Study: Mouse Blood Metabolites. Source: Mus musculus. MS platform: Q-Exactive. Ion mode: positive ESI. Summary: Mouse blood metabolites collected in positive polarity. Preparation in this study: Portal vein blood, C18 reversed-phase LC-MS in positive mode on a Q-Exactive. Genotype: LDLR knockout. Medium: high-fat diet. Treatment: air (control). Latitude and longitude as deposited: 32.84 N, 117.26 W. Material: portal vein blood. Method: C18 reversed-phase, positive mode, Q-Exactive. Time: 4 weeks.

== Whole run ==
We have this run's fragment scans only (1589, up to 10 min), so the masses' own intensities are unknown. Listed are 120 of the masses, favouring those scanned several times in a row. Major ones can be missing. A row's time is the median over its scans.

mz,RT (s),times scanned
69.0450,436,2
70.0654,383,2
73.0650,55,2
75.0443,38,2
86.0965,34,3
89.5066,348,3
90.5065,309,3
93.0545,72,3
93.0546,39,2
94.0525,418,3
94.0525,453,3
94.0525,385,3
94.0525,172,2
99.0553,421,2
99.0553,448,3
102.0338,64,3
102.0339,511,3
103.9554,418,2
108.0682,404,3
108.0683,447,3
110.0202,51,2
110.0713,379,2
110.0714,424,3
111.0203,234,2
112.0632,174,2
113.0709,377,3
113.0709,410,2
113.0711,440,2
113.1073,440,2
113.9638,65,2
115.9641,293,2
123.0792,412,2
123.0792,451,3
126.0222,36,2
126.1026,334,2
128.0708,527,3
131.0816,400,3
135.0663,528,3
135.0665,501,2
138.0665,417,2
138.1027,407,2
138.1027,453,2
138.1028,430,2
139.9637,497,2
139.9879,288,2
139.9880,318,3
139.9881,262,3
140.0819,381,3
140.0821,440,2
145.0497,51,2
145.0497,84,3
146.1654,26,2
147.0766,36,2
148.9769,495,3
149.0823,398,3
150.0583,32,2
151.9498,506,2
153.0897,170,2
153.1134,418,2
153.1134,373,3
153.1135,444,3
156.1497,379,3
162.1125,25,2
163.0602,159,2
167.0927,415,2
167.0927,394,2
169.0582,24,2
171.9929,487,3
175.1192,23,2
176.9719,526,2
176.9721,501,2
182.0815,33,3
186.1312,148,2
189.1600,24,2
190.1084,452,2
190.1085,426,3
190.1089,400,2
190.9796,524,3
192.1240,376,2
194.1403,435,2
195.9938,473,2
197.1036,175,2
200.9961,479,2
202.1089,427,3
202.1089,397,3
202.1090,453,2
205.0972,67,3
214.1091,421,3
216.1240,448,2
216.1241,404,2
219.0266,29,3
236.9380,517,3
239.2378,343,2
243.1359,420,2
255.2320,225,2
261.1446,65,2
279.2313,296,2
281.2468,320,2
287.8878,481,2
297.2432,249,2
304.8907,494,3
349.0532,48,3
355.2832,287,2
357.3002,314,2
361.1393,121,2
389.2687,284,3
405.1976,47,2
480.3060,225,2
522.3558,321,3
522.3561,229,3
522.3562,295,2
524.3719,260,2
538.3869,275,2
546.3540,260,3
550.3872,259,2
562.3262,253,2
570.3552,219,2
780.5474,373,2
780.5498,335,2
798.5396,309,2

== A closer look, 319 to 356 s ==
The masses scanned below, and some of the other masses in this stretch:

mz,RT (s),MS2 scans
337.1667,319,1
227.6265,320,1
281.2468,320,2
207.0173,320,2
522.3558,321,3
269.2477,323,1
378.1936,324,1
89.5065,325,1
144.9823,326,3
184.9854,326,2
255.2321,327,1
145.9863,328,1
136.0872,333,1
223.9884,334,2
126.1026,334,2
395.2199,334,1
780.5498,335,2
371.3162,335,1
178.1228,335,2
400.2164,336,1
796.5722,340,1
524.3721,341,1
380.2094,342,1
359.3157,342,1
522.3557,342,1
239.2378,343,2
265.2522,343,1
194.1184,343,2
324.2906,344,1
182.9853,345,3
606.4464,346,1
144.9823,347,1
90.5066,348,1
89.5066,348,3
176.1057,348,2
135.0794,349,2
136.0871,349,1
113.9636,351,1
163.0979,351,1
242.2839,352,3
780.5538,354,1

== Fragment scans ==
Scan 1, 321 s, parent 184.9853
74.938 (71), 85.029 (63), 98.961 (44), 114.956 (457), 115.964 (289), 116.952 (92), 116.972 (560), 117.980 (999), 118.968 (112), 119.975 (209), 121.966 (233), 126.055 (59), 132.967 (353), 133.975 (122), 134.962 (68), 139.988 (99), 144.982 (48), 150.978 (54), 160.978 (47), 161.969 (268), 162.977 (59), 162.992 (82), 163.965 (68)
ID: Reads as inorganic or metal-containing ion.

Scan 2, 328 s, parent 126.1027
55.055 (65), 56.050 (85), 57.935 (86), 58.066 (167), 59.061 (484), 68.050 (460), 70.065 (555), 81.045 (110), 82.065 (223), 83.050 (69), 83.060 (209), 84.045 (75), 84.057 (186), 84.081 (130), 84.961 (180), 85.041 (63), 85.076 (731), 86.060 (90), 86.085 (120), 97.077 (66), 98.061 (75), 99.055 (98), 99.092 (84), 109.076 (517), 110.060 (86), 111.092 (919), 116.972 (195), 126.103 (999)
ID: The ion is C6H12N3+.
Peak formulas, by exact mass: m/z 55.055 C4H7+; m/z 56.050 C3H6N+; m/z 58.066 C3H8N+; m/z 59.061 C2H7N2+; m/z 68.050 C4H6N+; m/z 70.065 C4H8N+; m/z 81.045 C4H5N2+; m/z 82.065 C5H8N+; m/z 83.060 C4H7N2+; m/z 84.057 C3H6N3+; m/z 84.081 C5H10N+; m/z 85.076 C4H9N2+; m/z 97.077 C5H9N2+; m/z 99.092 C5H11N2+; m/z 109.076 C6H9N2+; m/z 126.103 C6H12N3+ precursor

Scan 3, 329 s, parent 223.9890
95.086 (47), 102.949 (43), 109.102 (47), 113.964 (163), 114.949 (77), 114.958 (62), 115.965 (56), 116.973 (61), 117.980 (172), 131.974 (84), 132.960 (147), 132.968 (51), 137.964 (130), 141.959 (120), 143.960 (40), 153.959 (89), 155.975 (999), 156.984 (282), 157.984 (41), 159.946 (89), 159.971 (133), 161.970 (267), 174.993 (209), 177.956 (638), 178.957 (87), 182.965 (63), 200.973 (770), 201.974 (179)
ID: Reads as inorganic or metal-containing ion.

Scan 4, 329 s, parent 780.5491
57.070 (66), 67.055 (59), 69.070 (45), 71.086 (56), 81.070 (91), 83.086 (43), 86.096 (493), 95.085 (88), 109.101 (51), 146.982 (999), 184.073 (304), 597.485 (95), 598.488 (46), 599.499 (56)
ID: C42H80NNaO8P+; most likely C42H80NO8P as [M+Na]+. No structure assigned. Likely class: Glycerophospholipids.
Peak formulas, by exact mass: m/z 57.070 C4H9+; m/z 67.055 C5H7+; m/z 69.070 C5H9+; m/z 71.086 C5H11+; m/z 81.070 C6H9+; m/z 83.086 C6H11+; m/z 86.096 C5H12N+; m/z 95.085 C7H11+; m/z 109.101 C8H13+; m/z 146.982 C2H5NaO4P+

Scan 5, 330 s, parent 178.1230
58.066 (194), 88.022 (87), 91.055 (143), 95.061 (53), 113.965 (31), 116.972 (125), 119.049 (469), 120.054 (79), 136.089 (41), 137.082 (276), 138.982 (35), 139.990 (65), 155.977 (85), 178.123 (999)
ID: C11H16NO+; most likely C11H16NO as [M]+. No structure assigned.
Peak formulas, by exact mass: m/z 58.066 C3H8N+; m/z 91.055 C7H7+; m/z 119.049 C8H7O+; m/z 178.123 C11H16NO+ precursor
Structure candidates for C11H16NO [M]+, most likely first: (2-formylphenyl)methyl-trimethylazanium, C[N+](C)(C)Cc1ccccc1C=O: 34%; trimethyl(phenacyl)azanium, C[N+](C)(C)CC(=O)c1ccccc1: 18%; (3-formylphenyl)methyl-trimethylazanium, C[N+](C)(C)Cc1cccc(C=O)c1: 16%; (4-formylphenyl)methyl-trimethylazanium, C[N+](C)(C)Cc1ccc(C=O)cc1: 5%; none of these: 27%

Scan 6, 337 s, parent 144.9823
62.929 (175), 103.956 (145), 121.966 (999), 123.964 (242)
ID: Reads as inorganic or metal-containing ion.

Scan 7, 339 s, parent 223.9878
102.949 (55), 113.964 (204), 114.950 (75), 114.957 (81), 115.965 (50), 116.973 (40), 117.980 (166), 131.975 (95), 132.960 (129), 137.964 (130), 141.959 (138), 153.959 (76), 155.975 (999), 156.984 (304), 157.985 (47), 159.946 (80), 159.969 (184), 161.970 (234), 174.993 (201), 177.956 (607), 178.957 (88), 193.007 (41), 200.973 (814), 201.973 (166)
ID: Reads as inorganic or metal-containing ion.

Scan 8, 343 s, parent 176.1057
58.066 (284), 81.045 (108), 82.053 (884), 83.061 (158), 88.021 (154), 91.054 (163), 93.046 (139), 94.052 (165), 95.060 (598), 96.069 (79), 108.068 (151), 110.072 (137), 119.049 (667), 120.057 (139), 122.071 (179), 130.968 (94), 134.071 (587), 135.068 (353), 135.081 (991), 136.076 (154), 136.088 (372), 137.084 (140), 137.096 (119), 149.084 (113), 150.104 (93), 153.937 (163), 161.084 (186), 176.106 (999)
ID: Best ion formula, uncertain: C11H14NO+. The call may need more than this one scan.
Peak formulas, by exact mass: m/z 58.066 C3H8N+; m/z 91.054 C7H7+; m/z 119.049 C8H7O+; m/z 120.057 C8H8O+•; m/z 135.068 C8H9NO+•; m/z 135.081 C9H11O+; m/z 136.076 C8H10NO+; m/z 136.088 C9H12O+•; m/z 137.084 C8H11NO+•; m/z 137.096 C9H13O+; m/z 149.084 C9H11NO+•; m/z 161.084 C10H11NO+•; m/z 176.106 C11H14NO+ precursor

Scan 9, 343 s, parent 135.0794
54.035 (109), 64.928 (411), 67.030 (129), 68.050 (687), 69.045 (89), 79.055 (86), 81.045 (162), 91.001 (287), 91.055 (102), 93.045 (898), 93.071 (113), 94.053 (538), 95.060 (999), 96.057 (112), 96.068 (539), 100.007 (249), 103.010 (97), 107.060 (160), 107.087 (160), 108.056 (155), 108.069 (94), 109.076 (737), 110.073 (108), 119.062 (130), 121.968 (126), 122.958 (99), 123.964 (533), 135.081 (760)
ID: Best ion formula, uncertain: C9H11O+. May be an in-source fragment. Much of the strong signal is not assigned to this ion.

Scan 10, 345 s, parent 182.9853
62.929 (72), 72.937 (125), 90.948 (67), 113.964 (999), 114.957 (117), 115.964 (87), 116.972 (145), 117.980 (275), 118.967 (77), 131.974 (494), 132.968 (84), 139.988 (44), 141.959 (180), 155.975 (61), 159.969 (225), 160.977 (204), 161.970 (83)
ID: Reads as inorganic or metal-containing ion.

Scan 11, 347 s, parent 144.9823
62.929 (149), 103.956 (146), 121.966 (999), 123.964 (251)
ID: Reads as inorganic or metal-containing ion.

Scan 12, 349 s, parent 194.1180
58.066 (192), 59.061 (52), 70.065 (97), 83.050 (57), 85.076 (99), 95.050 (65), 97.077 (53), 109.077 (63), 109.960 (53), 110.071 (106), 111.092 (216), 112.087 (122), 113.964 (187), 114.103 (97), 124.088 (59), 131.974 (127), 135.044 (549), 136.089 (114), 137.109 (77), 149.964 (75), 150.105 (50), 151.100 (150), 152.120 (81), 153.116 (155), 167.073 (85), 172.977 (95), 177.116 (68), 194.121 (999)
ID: Losses from the precursor: C3H9N to 135.044. Fragments with one fitting formula: 95.050 C6H7O+, 85.076 C4H9N2+, 83.050 C5H7O+, 70.065 C4H8N+, 59.061 C2H7N2+, 58.066 C3H8N+. Formula: undetermined. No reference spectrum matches.

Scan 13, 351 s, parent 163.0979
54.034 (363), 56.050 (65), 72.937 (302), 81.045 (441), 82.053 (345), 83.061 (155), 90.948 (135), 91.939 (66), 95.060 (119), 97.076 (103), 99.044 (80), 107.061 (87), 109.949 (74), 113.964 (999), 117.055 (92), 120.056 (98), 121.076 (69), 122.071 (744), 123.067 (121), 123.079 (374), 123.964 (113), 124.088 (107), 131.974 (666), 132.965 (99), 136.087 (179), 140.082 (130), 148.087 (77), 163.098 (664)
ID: The ion is C8H11N4+.
Peak formulas, by exact mass: m/z 54.034 C3H4N+; m/z 56.050 C3H6N+; m/z 81.045 C4H5N2+; m/z 83.061 C4H7N2+; m/z 95.060 C5H7N2+; m/z 97.076 C5H9N2+; m/z 107.061 C6H7N2+; m/z 120.056 C6H6N3+; m/z 121.076 C7H9N2+; m/z 122.071 C6H8N3+; m/z 123.067 C5H7N4+; m/z 123.079 C6H9N3+•; m/z 124.088 C6H10N3+; m/z 136.087 C7H10N3+; m/z 163.098 C8H11N4+ precursor

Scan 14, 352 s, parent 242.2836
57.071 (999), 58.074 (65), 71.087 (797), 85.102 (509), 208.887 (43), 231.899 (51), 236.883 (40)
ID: Candidate ion formulas, none certain: C16H36N+, score 0.84. Assuming C16H36N+: assigned ions: 85.102 C6H13+, 71.087 C5H11+, 57.071 C4H9+. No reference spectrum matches.

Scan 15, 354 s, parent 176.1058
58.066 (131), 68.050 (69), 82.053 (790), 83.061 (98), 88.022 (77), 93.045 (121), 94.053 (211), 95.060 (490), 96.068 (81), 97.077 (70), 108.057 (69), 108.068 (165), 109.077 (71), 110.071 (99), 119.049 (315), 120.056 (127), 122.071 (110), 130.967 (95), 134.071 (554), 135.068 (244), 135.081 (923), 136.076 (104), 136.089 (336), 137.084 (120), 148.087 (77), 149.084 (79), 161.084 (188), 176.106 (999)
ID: Best ion formula, uncertain: C11H14NO+. The call may need more than this one scan.

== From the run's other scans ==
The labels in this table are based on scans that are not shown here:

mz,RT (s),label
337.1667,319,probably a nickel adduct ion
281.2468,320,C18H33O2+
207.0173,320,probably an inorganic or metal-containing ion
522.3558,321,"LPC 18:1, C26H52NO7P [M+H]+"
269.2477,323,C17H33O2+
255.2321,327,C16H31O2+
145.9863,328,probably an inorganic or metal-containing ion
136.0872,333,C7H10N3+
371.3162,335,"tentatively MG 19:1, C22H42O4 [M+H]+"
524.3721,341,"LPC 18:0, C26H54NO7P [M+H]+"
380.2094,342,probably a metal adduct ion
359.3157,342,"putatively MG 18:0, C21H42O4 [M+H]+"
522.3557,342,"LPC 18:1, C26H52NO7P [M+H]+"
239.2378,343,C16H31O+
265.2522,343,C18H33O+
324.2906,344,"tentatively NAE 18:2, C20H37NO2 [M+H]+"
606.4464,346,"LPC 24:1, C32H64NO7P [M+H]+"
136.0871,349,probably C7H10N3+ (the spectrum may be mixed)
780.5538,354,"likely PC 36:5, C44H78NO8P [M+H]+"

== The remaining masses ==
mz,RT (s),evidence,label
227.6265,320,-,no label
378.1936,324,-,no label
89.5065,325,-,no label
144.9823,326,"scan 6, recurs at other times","probably an inorganic or metal-containing ion (perhaps background, or a peak's tail)"
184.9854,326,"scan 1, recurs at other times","probably an inorganic or metal-containing ion (perhaps background, or a peak's tail)"
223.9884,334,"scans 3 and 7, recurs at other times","probably an inorganic or metal-containing ion (perhaps background, or a peak's tail)"
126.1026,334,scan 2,C6H12N3+
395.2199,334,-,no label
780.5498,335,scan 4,probably C42H80NO8P [M+Na]+
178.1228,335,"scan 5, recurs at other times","probably C11H16NO [M]+ (perhaps background, or a peak's tail)"
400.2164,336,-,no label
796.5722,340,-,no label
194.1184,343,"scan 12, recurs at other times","no label (perhaps background, or a peak's tail)"
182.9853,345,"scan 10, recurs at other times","probably an inorganic or metal-containing ion (perhaps background, or a peak's tail)"
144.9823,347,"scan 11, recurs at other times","probably an inorganic or metal-containing ion (perhaps background, or a peak's tail)"
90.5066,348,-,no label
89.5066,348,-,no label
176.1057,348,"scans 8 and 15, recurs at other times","tentatively C11H14NO+ (perhaps background, or a peak's tail)"
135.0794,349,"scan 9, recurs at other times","tentatively C9H11O+ (the spectrum may be mixed) (perhaps background, or a peak's tail)"
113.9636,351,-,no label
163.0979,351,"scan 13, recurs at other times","C8H11N4+ (perhaps background, or a peak's tail)"
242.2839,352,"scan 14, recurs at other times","no label (perhaps background, or a peak's tail)"